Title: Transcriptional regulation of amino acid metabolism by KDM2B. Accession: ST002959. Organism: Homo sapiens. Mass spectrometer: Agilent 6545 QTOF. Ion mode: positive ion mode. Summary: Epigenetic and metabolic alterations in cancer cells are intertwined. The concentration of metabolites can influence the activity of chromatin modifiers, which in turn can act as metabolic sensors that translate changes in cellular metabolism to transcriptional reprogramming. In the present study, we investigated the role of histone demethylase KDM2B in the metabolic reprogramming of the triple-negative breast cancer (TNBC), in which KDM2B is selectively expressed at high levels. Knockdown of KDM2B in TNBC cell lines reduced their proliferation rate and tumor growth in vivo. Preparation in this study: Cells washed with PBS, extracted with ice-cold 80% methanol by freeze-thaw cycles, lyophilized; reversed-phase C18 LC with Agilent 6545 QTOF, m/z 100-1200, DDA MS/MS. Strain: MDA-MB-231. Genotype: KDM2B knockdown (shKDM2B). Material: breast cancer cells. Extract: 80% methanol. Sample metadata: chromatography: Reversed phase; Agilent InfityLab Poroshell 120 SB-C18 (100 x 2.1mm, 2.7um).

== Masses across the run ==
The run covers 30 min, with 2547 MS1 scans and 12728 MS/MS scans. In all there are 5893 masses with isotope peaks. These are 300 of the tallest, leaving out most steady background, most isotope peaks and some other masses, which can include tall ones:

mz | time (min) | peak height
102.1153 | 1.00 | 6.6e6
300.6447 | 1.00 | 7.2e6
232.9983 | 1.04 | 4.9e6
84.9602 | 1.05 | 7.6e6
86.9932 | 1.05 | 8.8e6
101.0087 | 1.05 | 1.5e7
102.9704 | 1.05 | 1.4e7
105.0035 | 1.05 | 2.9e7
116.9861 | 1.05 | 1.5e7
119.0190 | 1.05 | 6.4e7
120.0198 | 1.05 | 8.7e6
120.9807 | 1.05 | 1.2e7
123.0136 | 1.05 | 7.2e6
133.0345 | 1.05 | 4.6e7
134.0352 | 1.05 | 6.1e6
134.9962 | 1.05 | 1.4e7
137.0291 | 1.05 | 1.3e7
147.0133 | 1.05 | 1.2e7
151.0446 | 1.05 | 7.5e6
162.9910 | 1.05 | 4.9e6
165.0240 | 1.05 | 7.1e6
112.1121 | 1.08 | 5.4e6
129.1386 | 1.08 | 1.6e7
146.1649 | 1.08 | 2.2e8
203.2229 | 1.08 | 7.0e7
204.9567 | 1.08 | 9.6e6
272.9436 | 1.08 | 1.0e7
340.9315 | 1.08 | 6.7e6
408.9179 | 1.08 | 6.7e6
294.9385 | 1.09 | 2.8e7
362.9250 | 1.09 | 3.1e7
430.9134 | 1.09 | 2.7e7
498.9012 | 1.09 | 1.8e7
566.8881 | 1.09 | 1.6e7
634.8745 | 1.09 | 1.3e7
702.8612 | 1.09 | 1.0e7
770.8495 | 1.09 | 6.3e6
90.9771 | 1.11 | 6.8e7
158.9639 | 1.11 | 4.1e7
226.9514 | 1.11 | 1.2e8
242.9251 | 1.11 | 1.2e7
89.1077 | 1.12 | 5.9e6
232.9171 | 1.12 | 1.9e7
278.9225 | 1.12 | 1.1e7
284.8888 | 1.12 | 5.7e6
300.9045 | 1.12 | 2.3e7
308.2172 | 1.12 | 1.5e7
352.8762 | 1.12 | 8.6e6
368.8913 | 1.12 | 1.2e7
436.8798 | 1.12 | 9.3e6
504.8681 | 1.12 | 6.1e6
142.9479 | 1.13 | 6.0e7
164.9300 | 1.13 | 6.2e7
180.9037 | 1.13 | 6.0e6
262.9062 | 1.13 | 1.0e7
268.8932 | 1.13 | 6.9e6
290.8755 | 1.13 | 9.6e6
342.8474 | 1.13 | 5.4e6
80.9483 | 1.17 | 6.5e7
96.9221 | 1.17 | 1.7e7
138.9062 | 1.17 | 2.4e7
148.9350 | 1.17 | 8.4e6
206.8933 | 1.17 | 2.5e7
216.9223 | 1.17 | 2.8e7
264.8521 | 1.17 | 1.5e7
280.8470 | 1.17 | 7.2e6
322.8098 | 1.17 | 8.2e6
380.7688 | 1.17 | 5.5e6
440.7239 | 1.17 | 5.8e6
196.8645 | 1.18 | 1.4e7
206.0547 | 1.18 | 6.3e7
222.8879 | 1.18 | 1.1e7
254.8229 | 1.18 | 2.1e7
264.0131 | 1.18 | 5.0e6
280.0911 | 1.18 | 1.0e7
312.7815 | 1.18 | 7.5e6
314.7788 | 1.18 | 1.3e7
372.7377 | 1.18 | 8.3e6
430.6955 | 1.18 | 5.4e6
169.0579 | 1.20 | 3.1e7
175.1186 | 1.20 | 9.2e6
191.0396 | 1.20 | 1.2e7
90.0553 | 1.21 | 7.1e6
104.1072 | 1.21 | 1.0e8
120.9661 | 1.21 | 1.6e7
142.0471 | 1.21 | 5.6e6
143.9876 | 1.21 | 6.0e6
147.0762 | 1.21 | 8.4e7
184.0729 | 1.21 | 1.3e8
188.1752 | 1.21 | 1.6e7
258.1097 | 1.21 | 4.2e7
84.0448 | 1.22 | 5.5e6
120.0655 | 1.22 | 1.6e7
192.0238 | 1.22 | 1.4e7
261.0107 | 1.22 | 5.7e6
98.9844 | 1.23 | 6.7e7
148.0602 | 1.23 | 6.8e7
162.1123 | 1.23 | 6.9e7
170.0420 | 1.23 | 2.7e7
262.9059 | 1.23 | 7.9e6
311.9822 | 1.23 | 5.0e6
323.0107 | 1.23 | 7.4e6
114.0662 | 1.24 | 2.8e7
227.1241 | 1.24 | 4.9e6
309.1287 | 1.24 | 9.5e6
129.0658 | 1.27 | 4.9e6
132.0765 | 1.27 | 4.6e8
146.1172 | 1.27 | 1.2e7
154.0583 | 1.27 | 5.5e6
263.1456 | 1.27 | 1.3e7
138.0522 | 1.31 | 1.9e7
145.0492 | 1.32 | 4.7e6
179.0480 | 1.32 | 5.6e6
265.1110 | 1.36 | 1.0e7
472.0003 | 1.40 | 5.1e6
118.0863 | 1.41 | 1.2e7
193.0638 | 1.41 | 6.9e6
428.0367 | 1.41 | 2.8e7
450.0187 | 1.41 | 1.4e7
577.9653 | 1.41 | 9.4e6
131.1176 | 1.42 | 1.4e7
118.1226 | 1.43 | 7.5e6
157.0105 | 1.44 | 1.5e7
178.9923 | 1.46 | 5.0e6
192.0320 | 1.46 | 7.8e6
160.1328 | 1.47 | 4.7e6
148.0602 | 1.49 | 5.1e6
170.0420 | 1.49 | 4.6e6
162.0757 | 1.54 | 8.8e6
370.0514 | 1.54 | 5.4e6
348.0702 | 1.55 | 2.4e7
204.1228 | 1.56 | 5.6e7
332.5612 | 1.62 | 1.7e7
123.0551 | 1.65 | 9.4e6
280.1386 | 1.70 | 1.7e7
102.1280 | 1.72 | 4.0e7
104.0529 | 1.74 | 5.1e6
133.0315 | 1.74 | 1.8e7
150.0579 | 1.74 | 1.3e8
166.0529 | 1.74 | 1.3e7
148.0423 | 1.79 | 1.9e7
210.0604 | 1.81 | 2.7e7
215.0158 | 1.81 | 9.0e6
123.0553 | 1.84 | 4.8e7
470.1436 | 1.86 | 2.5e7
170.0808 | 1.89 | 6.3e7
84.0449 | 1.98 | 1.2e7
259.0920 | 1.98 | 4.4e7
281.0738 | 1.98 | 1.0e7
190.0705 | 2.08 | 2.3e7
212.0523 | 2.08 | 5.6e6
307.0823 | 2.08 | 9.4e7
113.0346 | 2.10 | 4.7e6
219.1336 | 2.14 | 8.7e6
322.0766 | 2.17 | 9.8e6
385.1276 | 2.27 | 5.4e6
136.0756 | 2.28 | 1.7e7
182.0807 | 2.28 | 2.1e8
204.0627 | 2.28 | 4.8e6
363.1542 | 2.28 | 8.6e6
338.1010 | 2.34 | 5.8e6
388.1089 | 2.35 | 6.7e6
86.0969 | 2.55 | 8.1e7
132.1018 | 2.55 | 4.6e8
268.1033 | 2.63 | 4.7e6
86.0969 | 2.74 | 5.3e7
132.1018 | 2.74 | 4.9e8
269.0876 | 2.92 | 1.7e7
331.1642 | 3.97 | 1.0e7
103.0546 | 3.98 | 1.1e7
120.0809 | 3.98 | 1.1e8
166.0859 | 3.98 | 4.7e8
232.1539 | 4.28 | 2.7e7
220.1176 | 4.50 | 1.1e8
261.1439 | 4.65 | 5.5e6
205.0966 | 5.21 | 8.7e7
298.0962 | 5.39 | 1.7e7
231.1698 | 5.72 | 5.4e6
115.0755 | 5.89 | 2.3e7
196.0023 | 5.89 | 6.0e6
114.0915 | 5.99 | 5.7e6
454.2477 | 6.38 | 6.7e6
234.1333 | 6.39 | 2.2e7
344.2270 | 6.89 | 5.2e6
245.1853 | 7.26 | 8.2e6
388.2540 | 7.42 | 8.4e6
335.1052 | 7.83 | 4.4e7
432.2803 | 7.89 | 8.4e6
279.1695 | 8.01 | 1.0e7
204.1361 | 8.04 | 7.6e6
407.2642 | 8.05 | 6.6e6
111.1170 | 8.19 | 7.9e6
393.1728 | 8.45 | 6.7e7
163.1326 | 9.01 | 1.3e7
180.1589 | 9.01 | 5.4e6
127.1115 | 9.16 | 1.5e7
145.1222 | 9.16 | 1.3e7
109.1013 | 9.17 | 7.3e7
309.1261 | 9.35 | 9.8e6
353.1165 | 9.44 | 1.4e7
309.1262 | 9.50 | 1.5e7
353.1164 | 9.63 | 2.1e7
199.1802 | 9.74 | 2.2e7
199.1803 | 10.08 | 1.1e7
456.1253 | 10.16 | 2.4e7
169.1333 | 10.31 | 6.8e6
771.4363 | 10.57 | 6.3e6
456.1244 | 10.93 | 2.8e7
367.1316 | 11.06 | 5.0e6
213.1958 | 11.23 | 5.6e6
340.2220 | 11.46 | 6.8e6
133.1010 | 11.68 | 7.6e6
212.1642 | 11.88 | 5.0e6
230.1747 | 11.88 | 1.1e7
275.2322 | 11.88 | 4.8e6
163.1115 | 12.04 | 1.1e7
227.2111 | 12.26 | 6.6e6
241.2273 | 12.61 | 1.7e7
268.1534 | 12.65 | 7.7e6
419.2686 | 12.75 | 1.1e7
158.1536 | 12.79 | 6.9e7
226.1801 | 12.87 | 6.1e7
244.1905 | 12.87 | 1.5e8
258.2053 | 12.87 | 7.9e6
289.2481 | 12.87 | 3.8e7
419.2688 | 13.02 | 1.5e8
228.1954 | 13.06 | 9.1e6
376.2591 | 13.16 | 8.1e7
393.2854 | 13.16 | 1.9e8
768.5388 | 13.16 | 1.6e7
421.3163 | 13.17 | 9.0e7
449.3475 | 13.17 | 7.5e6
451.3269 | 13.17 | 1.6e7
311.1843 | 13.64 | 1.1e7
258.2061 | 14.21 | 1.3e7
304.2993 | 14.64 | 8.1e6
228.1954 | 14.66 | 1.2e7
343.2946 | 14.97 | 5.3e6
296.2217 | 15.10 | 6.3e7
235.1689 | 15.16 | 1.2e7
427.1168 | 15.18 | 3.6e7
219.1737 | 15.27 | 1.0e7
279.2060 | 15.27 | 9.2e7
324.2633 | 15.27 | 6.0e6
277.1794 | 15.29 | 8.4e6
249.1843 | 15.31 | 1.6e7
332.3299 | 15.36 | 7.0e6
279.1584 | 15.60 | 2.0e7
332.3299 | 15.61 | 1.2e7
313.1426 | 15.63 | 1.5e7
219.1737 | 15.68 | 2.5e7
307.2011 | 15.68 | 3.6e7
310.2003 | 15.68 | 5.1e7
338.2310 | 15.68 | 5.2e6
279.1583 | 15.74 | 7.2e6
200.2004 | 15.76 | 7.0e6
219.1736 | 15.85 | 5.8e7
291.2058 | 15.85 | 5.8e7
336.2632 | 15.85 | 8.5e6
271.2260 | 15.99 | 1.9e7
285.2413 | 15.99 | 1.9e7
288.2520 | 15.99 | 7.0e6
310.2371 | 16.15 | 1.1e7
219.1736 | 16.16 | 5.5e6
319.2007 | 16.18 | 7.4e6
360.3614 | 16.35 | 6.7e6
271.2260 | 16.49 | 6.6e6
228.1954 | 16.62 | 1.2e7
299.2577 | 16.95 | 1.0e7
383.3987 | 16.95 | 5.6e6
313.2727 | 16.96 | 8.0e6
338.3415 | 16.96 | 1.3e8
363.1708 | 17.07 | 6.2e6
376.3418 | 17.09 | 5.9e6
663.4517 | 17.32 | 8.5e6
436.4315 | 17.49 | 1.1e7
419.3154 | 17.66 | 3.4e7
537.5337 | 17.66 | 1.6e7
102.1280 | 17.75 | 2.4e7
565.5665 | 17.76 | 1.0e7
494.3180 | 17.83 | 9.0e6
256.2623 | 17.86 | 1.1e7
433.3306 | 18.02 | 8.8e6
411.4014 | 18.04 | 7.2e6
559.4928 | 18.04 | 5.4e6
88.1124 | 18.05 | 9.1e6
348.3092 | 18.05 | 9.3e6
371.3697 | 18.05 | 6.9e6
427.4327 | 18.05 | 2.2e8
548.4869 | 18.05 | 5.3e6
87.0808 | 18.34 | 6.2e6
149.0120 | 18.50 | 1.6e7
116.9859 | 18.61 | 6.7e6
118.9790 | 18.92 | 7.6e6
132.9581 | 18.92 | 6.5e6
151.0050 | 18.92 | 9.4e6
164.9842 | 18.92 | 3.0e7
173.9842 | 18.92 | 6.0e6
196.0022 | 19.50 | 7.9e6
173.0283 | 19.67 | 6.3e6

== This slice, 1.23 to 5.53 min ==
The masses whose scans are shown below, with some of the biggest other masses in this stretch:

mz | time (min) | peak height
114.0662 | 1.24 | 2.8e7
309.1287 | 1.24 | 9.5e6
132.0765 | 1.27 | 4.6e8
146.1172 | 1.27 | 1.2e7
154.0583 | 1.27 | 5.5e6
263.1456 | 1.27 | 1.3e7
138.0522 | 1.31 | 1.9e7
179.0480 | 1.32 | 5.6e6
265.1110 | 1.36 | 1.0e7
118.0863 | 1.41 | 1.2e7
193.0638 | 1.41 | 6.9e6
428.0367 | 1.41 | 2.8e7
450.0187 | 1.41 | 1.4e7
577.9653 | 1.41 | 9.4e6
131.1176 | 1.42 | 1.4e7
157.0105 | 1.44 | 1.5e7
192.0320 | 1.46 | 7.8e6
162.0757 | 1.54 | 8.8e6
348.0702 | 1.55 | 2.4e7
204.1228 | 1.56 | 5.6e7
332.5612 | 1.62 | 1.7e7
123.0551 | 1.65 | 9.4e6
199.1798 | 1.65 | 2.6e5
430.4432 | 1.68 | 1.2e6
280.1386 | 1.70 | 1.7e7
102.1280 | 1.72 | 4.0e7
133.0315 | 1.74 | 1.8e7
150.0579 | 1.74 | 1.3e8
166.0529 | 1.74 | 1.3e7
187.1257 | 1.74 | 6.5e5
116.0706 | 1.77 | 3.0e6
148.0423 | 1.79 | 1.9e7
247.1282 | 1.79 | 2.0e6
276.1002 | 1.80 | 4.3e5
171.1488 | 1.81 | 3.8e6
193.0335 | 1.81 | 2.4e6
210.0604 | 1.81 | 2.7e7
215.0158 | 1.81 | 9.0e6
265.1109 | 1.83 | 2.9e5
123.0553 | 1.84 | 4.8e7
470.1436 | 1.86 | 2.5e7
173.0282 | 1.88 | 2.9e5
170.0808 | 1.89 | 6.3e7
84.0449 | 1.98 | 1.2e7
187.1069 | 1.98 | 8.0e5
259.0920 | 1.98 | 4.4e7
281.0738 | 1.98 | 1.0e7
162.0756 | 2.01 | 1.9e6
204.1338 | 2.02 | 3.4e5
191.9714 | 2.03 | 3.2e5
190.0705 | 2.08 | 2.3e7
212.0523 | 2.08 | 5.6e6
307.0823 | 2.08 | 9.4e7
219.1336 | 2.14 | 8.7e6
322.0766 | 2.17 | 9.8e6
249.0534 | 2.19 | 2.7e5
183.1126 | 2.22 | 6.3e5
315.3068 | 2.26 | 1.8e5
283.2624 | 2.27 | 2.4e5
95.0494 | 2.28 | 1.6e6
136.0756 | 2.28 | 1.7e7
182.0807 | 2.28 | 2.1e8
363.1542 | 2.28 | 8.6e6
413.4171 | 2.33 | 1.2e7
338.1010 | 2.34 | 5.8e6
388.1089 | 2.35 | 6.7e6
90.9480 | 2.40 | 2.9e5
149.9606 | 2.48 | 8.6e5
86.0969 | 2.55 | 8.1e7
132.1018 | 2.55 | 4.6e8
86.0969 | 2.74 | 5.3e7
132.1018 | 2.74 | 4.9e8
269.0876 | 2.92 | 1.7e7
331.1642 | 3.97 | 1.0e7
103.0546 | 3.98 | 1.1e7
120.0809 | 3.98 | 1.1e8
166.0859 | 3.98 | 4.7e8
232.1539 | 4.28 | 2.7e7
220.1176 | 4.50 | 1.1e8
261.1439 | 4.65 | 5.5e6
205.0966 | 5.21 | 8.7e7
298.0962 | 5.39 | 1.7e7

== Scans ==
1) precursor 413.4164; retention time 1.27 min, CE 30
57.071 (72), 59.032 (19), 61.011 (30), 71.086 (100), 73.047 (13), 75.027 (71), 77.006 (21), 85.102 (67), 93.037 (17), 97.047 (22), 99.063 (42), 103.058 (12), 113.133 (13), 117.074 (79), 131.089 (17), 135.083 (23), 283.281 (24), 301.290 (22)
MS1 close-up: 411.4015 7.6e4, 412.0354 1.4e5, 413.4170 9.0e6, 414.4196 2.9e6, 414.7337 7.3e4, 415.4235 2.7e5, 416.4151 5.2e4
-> Small ions: 113.133 C8H17+, 85.102 C6H13+, 71.086 C5H11+.

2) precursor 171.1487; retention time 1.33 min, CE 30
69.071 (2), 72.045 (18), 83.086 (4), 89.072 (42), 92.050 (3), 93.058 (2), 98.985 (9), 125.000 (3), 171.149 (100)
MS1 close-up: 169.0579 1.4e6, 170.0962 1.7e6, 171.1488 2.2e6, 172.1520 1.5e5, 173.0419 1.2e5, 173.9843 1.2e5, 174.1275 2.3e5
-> Tentatively 3-Cyclohexyl-1,1-dimethylurea, CN(C)C(=O)NC1CCCCC1 (C9H18N2O, [M+H]+).
Candidates for C9H18N2O [M+H]+, with the chance of each:
3-Cyclohexyl-1,1-dimethylurea, CN(C)C(=O)NC1CCCCC1: 64%
not listed: 36%
Peak formulas, by exact mass:
69.071 C5H9+ loss of C4H10N2O
72.045 C3H6NO+ loss of C6H13N
83.086 C6H11+ loss of C3H8N2O
89.072 C3H9N2O+ loss of C6H10
92.050 C6H6N+
171.149 C9H19N2O+ precursor

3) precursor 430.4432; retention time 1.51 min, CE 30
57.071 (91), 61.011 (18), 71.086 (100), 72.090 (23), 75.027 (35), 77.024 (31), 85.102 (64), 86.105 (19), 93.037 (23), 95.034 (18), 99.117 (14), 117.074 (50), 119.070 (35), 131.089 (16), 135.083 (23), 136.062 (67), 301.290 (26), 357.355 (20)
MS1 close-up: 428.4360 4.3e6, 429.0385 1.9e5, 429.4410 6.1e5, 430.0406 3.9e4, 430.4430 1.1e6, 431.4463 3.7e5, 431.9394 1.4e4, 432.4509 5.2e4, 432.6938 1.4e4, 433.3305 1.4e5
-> Small ions: 136.062 C5H6N5+, 119.070 C5H11O3+, 99.117 C7H15+, 85.102 C6H13+, 77.024 C2H5O3+, 57.071 C4H9+.

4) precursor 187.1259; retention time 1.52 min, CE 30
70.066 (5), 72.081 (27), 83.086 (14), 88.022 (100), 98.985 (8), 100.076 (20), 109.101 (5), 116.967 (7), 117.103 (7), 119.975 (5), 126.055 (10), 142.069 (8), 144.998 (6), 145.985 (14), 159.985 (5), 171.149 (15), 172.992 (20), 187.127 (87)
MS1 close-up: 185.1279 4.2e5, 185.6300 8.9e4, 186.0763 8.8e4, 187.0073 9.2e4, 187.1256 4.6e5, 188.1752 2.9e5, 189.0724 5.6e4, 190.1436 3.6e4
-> Best ion formula, uncertain: C9H19N2S+.
Candidates for C9H18N2S [M+H]+, with the chance of each:
3-cyclohexyl-1,1-dimethylthiourea, CN(C)C(=S)NC1CCCCC1: 35%
not listed: 65%
Peak formulas, by exact mass:
70.066 C4H8N+ loss of C5H11NS
72.081 C4H10N+ loss of C5H9NS
83.086 C6H11+ loss of C3H8N2S
88.022 C3H6NS+ loss of C6H13N
109.101 C8H13+ loss of CH6N2S
142.069 C7H12NS+ loss of C2H7N
187.127 C9H19N2S+ precursor

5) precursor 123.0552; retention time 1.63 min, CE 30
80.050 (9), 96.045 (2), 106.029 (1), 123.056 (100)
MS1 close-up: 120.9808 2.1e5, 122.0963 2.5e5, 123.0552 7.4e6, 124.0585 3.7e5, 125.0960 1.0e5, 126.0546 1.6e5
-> Nicotinamide, NC(=O)c1cccnc1; C6H6N2O, [M+H]+. No standard was run.
Candidates for C6H6N2O [M+H]+, with the chance of each:
Nicotinamide, NC(=O)c1cccnc1: 91%
not listed: 9%
Peak formulas, by exact mass:
80.050 C5H6N+ loss of HNCO
96.045 C5H6NO+ loss of HCN
106.029 C6H4NO+ loss of NH3
123.056 C6H7N2O+ precursor

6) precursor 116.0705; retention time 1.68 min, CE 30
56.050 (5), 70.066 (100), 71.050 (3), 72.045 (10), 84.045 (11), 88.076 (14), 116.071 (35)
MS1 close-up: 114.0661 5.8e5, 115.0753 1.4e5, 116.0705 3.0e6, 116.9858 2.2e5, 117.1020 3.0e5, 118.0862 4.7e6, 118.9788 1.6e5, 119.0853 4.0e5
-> C5H10NO2+; most likely C5H9NO2 as [M+H]+. No structure assigned.
Peak formulas, by exact mass:
56.050 C3H6N+ loss of C2H4O2
70.066 C4H8N+ loss of CH2O2
72.045 C3H6NO+ loss of C2H4O
84.045 C4H6NO+ loss of CH4O
88.076 C4H10NO+ loss of CO
116.071 C5H10NO2+ precursor

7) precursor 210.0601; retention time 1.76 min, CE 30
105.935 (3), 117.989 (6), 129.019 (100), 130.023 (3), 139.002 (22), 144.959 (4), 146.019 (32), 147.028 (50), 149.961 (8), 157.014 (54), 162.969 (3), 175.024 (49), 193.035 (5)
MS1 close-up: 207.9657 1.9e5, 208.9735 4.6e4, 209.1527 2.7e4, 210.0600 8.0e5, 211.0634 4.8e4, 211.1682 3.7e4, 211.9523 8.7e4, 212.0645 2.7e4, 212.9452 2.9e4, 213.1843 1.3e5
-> Tentatively Citric acid, O=C(O)CC(O)(CC(=O)O)C(=O)O (C6H8O7, [M+NH4]+). Class: Carboxylic acids and derivatives.
Candidates for C6H8O7 [M+NH4]+, with the chance of each:
Citric acid, O=C(O)CC(O)(CC(=O)O)C(=O)O: 56%
2-(dioxiran-3-ylmethyl)-2-hydroxybutanedioic acid, O=C(O)CC(O)(CC1OO1)C(=O)O: 8%
1-hydroxypropane-1,1,3-tricarboxylic acid, O=C(O)CCC(O)(C(=O)O)C(=O)O: 6%
2-[(3R)-3,5,5-trihydroxy-2-oxooxolan-3-yl]acetic acid, O=C(O)CC1(O)CC(O)(O)OC1=O: 3%
not listed: 27%
Peak formulas, by exact mass:
129.019 C5H5O4+
157.014 C6H5O5+ loss of 2 H2O + NH3
175.024 C6H7O6+ loss of H2O + NH3
193.035 C6H9O7+ loss of NH3

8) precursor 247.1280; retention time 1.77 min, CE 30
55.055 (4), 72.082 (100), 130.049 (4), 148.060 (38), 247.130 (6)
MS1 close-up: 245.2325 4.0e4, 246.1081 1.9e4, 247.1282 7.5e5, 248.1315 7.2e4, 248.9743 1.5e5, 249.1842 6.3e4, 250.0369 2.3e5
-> Likely Val-Glu, CC(C)C(N)C(=O)NC(CCC(=O)O)C(=O)O or a close isomer (C10H18N2O5, [M+H]+). Class: Carboxylic acids and derivatives.
Peak formulas, by exact mass:
55.055 C4H7+ loss of C6H12N2O5
72.082 C4H10N+ loss of C6H9NO5
130.049 C5H8NO3+ loss of C5H11NO2
247.130 C10H19N2O5+ precursor

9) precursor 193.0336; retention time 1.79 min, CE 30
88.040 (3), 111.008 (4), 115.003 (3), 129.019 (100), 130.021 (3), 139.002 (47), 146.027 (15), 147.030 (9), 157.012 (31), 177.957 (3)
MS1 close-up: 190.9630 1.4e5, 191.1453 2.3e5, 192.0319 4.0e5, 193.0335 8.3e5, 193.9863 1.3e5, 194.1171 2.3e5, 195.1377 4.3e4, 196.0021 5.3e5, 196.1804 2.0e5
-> Comes out with scan 7, and together they fit one molecule, C6H8O7, as [M+NH4]+ there and [M+H]+ here. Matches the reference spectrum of Citric acid. Formula C6H8O7, ion [M+H]+, structure O=C(O)CC(O)(CC(=O)O)C(=O)O. Class: Organic acids and derivatives > Carboxylic acids and derivatives.
Peak formulas, by exact mass:
111.008 C5H3O3+
115.003 C4H3O4+ loss of C2H6O3
129.019 C5H5O4+ loss of CH2O2 + H2O
147.030 C5H7O5+ loss of CH2O2

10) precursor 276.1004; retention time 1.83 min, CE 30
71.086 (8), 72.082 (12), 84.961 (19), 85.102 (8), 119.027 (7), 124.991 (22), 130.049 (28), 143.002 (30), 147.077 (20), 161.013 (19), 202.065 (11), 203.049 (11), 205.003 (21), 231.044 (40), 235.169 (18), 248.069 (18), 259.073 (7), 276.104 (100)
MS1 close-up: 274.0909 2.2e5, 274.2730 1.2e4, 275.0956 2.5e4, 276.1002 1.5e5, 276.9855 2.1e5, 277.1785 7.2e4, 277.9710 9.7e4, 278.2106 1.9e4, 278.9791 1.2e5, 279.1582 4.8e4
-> Precursor loses C2H7N to 231.044. Small ions: 147.077 C5H11N2O3+, 85.102 C6H13+, 71.086 C5H11+.

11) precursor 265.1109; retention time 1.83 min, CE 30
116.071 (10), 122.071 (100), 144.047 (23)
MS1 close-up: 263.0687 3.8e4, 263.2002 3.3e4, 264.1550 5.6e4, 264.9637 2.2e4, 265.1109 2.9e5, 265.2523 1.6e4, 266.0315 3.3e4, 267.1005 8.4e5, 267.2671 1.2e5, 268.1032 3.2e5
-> The ion is C12H17N4OS+. Class: Diazines.
Peak formulas, by exact mass:
122.071 C6H8N3+ loss of C6H9NOS
144.047 C6H10NOS+ loss of C6H7N3

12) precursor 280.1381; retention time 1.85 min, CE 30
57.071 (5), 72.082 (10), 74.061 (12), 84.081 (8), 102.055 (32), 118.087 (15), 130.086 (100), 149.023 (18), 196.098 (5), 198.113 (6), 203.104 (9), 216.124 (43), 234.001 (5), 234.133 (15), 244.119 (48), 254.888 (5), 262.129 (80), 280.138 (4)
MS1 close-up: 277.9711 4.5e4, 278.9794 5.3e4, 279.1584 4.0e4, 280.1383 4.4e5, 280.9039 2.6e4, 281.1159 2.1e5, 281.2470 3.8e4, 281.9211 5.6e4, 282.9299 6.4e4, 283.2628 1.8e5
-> C11H22NO7+; most likely C11H21NO7 as [M+H]+. No structure assigned. Class: Carboxylic acids and derivatives.
Candidates for C11H21NO7 [M+H]+, with the chance of each:
N-(1-Deoxy-1-fructosyl)valine, CC(C)C(NCC1(O)OC(CO)C(O)C1O)C(=O)O: 11%
CC(C)C(NCC(=O)C(O)C(O)C(O)CO)C(=O)O: 8%
N-(1-deoxy-fructopyranos-1-yl)-valine betaine, CC(C)C(NCC1(O)OCC(O)C(O)C1O)C(=O)O: 7%
not listed: 74%
Peak formulas, by exact mass:
57.071 C4H9+
72.082 C4H10N+
74.061 C3H8NO+
84.081 C5H10N+ loss of C6H12O7
102.055 C4H8NO2+ loss of C7H14O5
118.087 C5H12NO2+ loss of C6H10O5
130.086 C6H12NO2+ loss of C5H10O5
149.023 C8H5O3+
196.098 C10H14NO3+
198.113 C10H16NO3+
216.124 C10H18NO4+ loss of CH2O2 + H2O
244.119 C11H18NO5+ loss of 2 H2O
262.129 C11H20NO6+ loss of H2O
280.138 C11H22NO7+ precursor

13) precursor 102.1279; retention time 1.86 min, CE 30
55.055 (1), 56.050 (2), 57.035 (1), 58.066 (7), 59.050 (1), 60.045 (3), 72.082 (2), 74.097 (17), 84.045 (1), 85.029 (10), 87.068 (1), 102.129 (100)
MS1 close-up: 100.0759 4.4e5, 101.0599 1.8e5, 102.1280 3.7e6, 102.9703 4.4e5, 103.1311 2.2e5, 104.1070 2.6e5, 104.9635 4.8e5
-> C6H16N+; most likely C6H15N as [M+H]+. No structure assigned.
Candidates for C6H15N [M+H]+, with the chance of each:
Triethylamine, CCN(CC)CC: 52%
hexylamine, CCCCCCN: 5%
not listed: 43%
Peak formulas, by exact mass:
55.055 C4H7+
58.066 C3H8N+ loss of C3H8
72.082 C4H10N+ loss of C2H6
74.097 C4H12N+ loss of C2H4
102.129 C6H16N+ precursor

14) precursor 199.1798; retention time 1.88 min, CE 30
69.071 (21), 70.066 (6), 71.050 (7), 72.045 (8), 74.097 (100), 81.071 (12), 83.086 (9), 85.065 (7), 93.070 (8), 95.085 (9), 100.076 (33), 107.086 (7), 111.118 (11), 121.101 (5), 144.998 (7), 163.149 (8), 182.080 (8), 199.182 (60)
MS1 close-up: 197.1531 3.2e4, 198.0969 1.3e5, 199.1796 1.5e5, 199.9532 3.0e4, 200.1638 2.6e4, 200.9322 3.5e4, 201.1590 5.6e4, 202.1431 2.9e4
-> C11H23N2O+; most likely C11H22N2O as [M+H]+. No structure assigned. Class: Organic carbonic acids and derivatives.
Candidates for C11H22N2O [M+H]+, with the chance of each:
3-cyclohexyl-1,1-diethylurea, CCN(CC)C(=O)NC1CCCCC1: 17%
not listed: 83%
Peak formulas, by exact mass:
69.071 C5H9+ loss of C6H14N2O
70.066 C4H8N+ loss of C7H15NO
71.050 C4H7O+ loss of C7H16N2
72.045 C3H6NO+ loss of C8H17N
74.097 C4H12N+ loss of C7H11NO
81.071 C6H9+ loss of C5H14N2O
83.086 C6H11+ loss of C5H12N2O
85.065 C5H9O+ loss of C6H14N2
93.070 C7H9+
95.085 C7H11+ loss of C4H12N2O
100.076 C5H10NO+ loss of C6H13N
107.086 C8H11+
111.118 C8H15+ loss of C3H8N2O
121.101 C9H13+
199.182 C11H23N2O+ precursor

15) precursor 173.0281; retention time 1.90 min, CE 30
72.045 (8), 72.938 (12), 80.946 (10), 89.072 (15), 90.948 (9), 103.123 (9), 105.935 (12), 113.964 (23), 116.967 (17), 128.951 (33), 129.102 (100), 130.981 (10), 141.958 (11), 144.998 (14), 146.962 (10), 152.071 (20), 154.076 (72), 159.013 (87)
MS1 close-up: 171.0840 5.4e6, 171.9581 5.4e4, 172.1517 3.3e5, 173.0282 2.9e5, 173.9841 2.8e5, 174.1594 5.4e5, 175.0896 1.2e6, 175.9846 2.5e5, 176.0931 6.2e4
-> Likely inorganic or metal-containing ion.

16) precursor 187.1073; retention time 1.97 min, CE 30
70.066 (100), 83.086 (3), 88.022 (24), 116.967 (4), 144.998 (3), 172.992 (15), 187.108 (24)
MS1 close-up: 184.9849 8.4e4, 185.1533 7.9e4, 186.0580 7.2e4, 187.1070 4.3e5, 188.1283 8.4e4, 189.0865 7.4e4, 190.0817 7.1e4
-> C8H15N2O3+; most likely C8H14N2O3 as [M+H]+. No structure assigned. Class: Carboxylic acids and derivatives.
Candidates for C8H14N2O3 [M+H]+, with the chance of each:
H-pro-ala-oh, CC(NC(=O)C1CCCN1)C(=O)O: 41%
not listed: 59%
Peak formulas, by exact mass:
70.066 C4H8N+ loss of C4H7NO3
187.108 C8H15N2O3+ precursor

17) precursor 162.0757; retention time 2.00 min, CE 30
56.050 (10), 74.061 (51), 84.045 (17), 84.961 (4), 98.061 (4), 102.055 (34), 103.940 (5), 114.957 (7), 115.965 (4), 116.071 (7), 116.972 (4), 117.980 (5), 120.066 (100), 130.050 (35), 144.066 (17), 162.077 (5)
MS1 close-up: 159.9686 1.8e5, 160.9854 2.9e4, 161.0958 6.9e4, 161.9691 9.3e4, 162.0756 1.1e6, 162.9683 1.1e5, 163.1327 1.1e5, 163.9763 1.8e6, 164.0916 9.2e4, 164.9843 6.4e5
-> C6H12NO4+; most likely C6H11NO4 as [M+H]+. No structure assigned. Class: Carboxylic acids and derivatives.
Candidates for C6H11NO4 [M+H]+, with the chance of each:
N-acetyl-threonine, CC(=O)NC(C(=O)O)C(C)O: 34%
not listed: 66%
Peak formulas, by exact mass:
56.050 C3H6N+ loss of C3H6O4
74.061 C3H8NO+ loss of C3H4O3
84.045 C4H6NO+ loss of C2H6O3
98.061 C5H8NO+ loss of CH2O2 + H2O
102.055 C4H8NO2+ loss of C2H4O2
116.071 C5H10NO2+ loss of CH2O2
120.066 C4H10NO3+ loss of C2H2O
130.050 C5H8NO3+ loss of CH4O
144.066 C6H10NO3+ loss of H2O
162.077 C6H12NO4+ precursor

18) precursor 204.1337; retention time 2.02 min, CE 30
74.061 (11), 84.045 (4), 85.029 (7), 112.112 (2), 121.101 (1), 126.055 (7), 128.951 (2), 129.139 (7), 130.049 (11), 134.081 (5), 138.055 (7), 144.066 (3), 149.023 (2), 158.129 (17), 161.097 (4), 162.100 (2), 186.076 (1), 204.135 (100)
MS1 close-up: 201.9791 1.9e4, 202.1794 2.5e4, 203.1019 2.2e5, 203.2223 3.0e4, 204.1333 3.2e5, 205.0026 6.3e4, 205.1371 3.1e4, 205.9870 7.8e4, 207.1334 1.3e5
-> The ion is C8H18N3O3+. Another ion of the same compound would help confirm this.
Peak formulas, by exact mass:
74.061 C3H8NO+ loss of C5H10N2O2
84.045 C4H6NO+ loss of C4H12N2O2
85.029 C4H5O2+ loss of C4H13N3O
112.112 C7H14N+ loss of CH4N2O3
126.055 C6H8NO2+
129.139 C7H17N2+ loss of CHNO3
130.049 C5H8NO3+ loss of C3H10N2
134.081 C5H12NO3+ loss of C3H6N2
144.066 C6H10NO3+ loss of C2H8N2
158.129 C7H16N3O+ loss of CH2O2
204.135 C8H18N3O3+ precursor

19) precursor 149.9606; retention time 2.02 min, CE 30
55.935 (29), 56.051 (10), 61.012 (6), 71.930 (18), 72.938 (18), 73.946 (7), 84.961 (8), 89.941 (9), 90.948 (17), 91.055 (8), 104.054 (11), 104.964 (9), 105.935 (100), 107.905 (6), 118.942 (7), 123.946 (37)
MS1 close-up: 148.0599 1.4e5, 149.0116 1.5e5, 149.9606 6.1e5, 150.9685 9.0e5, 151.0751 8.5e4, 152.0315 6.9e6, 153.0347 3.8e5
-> Likely inorganic or metal-containing ion.

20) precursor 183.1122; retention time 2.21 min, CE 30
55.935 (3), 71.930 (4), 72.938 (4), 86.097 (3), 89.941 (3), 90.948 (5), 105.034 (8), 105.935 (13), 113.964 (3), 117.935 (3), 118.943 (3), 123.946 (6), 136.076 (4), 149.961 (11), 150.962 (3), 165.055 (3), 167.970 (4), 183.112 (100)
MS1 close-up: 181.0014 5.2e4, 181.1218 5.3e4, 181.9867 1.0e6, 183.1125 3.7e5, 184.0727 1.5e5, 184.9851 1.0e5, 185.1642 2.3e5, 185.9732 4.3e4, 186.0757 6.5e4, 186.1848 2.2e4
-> Small ions: 136.076 C8H10NO+, 86.097 C5H12N+.

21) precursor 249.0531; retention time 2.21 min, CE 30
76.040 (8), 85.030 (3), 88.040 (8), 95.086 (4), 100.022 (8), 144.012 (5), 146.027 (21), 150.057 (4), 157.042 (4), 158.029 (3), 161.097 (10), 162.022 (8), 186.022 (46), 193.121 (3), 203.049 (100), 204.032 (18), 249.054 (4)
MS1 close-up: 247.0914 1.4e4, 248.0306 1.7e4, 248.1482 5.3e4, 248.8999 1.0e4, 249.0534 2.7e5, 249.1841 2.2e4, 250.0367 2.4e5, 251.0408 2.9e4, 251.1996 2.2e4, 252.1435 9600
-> C8H13N2O5S+; most likely C8H12N2O5S as [M+H]+. No structure assigned. A better scan would help confirm this.
Peak formulas, by exact mass:
76.040 C2H6NO2+ loss of C6H7NO3S
88.040 C3H6NO2+ loss of C5H7NO3S
95.086 C7H11+ loss of CH2N2O5S
100.022 C4H6NS+ loss of C4H7NO5
144.012 C5H6NO2S+ loss of C3H7NO3
146.027 C5H8NO2S+ loss of C3H5NO3
162.022 C5H8NO3S+ loss of C3H5NO2
186.022 C7H8NO3S+ loss of CH5NO2
203.049 C7H11N2O3S+ loss of CH2O2
204.032 C7H10NO4S+ loss of CH3NO
249.054 C8H13N2O5S+ precursor

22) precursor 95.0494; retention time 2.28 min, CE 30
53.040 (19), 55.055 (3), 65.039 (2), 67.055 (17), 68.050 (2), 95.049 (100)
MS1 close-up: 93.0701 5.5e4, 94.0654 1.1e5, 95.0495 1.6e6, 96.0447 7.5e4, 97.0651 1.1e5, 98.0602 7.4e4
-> Precursor loses CO to 67.055, CH2O to 65.039, C2H2O to 53.040. Small ions: 65.039 C5H5+.

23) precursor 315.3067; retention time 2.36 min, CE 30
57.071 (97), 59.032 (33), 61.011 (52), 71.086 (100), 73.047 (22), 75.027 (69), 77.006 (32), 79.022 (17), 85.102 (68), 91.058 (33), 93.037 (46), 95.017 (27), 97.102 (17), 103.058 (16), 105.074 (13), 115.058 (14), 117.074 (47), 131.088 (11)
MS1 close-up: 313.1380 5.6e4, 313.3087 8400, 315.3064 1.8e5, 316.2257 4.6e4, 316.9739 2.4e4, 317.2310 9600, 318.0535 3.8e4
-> Small ions: 97.102 C7H13+, 85.102 C6H13+.

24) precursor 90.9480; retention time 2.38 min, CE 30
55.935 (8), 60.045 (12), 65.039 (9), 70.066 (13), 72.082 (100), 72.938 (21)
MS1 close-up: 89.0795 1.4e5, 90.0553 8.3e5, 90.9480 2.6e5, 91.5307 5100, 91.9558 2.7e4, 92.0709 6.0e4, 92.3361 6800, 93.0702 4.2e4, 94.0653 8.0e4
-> Precursor loses H2O to 72.938.

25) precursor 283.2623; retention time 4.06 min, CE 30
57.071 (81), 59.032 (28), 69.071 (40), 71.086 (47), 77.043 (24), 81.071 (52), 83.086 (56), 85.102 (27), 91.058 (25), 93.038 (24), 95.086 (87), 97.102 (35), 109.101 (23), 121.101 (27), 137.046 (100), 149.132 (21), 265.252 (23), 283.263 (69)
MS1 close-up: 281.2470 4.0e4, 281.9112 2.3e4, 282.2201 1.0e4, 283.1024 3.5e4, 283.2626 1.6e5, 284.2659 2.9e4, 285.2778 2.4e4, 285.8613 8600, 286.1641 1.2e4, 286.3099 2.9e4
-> The ion is C18H35O2+.
Peak formulas, by exact mass:
57.071 C4H9+
69.071 C5H9+
71.086 C5H11+
81.071 C6H9+
83.086 C6H11+
85.102 C6H13+ loss of C12H22O2
95.086 C7H11+ loss of C11H24O2
97.102 C7H13+ loss of C11H22O2
109.101 C8H13+ loss of C10H22O2
121.101 C9H13+
149.132 C11H17+
283.263 C18H35O2+ precursor

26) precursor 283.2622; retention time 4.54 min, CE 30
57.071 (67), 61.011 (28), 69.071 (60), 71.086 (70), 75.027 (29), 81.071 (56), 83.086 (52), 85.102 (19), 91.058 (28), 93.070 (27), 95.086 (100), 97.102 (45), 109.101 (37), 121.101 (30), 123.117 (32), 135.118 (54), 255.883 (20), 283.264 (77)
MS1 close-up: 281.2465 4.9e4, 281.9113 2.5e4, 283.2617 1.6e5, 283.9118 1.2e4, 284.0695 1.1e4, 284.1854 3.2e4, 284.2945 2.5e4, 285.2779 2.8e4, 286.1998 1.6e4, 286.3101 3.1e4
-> The ion is C18H35O2+. Class: Fatty Acyls.
Peak formulas, by exact mass:
57.071 C4H9+
69.071 C5H9+
71.086 C5H11+
81.071 C6H9+
83.086 C6H11+
85.102 C6H13+ loss of C12H22O2
93.070 C7H9+
95.086 C7H11+ loss of C11H24O2
97.102 C7H13+ loss of C11H22O2
109.101 C8H13+ loss of C10H22O2
121.101 C9H13+
123.117 C9H15+ loss of C9H20O2
135.118 C10H15+
283.264 C18H35O2+ precursor

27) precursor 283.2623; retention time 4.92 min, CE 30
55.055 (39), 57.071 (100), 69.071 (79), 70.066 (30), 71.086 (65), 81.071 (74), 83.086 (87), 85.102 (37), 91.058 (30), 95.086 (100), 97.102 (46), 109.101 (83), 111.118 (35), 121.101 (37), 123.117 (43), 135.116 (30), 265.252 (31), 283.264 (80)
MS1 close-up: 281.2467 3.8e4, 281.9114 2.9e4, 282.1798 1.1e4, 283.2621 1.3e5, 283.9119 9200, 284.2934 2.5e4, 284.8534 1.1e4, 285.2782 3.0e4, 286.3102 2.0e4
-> Small ions: 111.118 C8H15+, 109.101 C8H13+, 97.102 C7H13+, 95.086 C7H11+, 85.102 C6H13+, 83.086 C6H11+, 71.086 C5H11+, 70.066 C4H8N+, 55.055 C4H7+.

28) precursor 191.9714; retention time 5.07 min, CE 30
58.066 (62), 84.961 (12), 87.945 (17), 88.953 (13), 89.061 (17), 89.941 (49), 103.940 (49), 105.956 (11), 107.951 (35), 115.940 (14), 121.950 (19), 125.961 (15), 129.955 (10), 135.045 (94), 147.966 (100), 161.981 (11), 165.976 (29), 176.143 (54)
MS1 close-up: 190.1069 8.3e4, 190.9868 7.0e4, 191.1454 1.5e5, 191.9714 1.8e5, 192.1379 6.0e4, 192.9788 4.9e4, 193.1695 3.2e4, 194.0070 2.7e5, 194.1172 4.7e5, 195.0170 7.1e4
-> Likely inorganic or metal-containing ion.

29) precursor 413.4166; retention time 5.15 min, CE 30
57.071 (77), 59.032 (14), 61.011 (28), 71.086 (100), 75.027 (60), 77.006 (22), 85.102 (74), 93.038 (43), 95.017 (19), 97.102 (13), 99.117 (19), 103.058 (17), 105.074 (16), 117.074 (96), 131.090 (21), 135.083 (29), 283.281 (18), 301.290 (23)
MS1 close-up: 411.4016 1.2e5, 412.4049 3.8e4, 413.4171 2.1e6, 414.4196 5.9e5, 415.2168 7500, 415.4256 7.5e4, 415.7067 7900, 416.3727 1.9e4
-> Small ions: 99.117 C7H15+, 97.102 C7H13+, 85.102 C6H13+, 71.086 C5H11+.

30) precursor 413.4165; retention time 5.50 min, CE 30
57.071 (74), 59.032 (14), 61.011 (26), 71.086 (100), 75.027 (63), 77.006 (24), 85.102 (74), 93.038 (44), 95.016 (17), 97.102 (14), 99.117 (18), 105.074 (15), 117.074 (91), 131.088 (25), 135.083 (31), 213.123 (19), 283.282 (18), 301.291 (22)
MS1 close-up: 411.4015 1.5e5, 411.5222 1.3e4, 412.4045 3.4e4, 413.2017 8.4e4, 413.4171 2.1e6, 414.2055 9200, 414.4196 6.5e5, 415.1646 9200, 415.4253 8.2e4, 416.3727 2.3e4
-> Small ions: 99.117 C7H15+, 97.102 C7H13+, 85.102 C6H13+.

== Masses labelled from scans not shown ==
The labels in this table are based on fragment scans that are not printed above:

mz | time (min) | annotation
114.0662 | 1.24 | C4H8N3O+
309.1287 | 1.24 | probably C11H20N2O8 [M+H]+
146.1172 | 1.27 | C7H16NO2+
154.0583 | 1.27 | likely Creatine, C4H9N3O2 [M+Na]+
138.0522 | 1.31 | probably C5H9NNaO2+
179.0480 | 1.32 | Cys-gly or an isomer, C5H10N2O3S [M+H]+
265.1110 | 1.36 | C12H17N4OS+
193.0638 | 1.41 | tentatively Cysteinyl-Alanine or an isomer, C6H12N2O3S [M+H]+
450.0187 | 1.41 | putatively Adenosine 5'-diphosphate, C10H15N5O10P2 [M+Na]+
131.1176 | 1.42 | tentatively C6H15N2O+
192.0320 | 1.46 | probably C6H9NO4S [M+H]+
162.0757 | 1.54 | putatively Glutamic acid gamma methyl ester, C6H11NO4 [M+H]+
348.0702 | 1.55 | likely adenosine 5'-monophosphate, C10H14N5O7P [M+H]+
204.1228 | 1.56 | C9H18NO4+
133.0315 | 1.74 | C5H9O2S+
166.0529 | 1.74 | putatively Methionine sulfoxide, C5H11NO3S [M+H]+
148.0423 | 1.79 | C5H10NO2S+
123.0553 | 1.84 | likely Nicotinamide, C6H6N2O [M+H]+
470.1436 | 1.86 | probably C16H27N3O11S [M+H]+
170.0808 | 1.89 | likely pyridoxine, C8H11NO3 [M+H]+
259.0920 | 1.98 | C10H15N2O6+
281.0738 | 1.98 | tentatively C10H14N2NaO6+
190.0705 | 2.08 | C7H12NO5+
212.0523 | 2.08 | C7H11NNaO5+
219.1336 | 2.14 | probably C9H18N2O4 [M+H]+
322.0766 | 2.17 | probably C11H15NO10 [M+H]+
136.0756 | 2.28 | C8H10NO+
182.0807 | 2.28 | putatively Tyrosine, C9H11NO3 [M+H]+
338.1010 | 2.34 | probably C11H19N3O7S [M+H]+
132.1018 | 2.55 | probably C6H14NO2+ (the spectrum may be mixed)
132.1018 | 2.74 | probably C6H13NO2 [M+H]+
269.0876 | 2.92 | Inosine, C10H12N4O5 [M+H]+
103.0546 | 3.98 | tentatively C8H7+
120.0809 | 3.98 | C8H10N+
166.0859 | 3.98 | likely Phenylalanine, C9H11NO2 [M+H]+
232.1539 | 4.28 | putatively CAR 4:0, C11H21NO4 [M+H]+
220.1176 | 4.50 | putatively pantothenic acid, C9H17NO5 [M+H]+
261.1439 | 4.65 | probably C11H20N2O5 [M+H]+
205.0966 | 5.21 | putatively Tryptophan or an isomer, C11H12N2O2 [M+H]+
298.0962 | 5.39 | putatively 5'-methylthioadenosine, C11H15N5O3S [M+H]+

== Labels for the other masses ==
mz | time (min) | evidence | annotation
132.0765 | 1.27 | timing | probably [M+H]+ of the molecule that gives 154.0583 (likely Creatine)
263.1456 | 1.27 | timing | probably [2M+H]+ of the molecule that gives 154.0583 (likely Creatine)
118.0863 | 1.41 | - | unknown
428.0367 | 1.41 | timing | probably [M+H]+ of the molecule that gives 450.0187 (putatively Adenosine 5'-diphosphate)
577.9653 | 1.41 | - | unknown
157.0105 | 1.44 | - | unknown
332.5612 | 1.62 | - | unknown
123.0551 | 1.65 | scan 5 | Nicotinamide, C6H6N2O [M+H]+
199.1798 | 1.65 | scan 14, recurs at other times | probably C11H22N2O [M+H]+ (perhaps background, or a peak's tail)
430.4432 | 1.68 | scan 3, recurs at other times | unknown (perhaps background, or a peak's tail)
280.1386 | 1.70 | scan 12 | probably C11H21NO7 [M+H]+
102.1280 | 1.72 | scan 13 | probably C6H15N [M+H]+
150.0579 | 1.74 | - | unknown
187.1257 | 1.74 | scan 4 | tentatively C9H19N2S+
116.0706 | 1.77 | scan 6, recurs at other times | probably C5H9NO2 [M+H]+ (perhaps background, or a peak's tail)
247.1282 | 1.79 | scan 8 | likely Val-Glu or an isomer, C10H18N2O5 [M+H]+
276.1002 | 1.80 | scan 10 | unknown
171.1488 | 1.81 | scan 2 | tentatively 3-Cyclohexyl-1,1-dimethylurea, C9H18N2O [M+H]+
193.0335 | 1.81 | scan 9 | putatively Citric acid, C6H8O7 [M+H]+
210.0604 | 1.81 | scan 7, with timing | probably [M+NH4]+ of the molecule that gives 193.0335 (putatively Citric acid)
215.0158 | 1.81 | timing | probably [M+Na]+ of the molecule that gives 193.0335 (putatively Citric acid)
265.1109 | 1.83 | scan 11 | C12H17N4OS+
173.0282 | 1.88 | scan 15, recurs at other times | probably an inorganic or metal-containing ion (perhaps background, or a peak's tail)
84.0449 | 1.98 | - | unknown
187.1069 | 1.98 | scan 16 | probably C8H14N2O3 [M+H]+
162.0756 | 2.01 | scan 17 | probably C6H11NO4 [M+H]+
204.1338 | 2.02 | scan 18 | probably C8H18N3O3+
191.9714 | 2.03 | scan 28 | probably an inorganic or metal-containing ion
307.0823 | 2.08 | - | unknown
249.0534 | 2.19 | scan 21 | probably C8H12N2O5S [M+H]+
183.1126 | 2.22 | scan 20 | unknown
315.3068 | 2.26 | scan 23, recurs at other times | unknown (perhaps background, or a peak's tail)
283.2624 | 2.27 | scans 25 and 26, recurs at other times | C18H35O2+ (perhaps background, or a peak's tail)
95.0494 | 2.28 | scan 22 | unknown
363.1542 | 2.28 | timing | probably [2M+H]+ of the molecule that gives 182.0807 (putatively Tyrosine)
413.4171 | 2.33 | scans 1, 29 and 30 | unknown
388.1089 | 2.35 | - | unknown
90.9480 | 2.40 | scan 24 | unknown
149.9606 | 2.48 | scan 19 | probably an inorganic or metal-containing ion
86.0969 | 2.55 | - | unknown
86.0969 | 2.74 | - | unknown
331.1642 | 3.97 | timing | probably [2M+H]+ of the molecule that gives 166.0859 (likely Phenylalanine)

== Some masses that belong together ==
- At 1.27 min, 3 masses probably come from one molecule, likely Creatine (C4H9N3O2): 154.0583 [M+Na]+, 132.0765 [M+H]+ and 263.1456 [2M+H]+.
- At 1.41 min, 2 masses probably come from one molecule, putatively Adenosine 5'-diphosphate (C10H15N5O10P2): 450.0187 [M+Na]+ and 428.0367 [M+H]+.
- At 1.81 min, 3 masses probably come from one molecule, putatively Citric acid (C6H8O7): 193.0335 [M+H]+, 215.0158 [M+Na]+ and 210.0604 [M+NH4]+.
- At 2.28 min, 2 masses probably come from one molecule, putatively Tyrosine (C9H11NO3): 182.0807 [M+H]+ and 363.1542 [2M+H]+.
- At 3.98 min, 2 masses probably come from one molecule, likely Phenylalanine (C9H11NO2): 166.0859 [M+H]+ and 331.1642 [2M+H]+.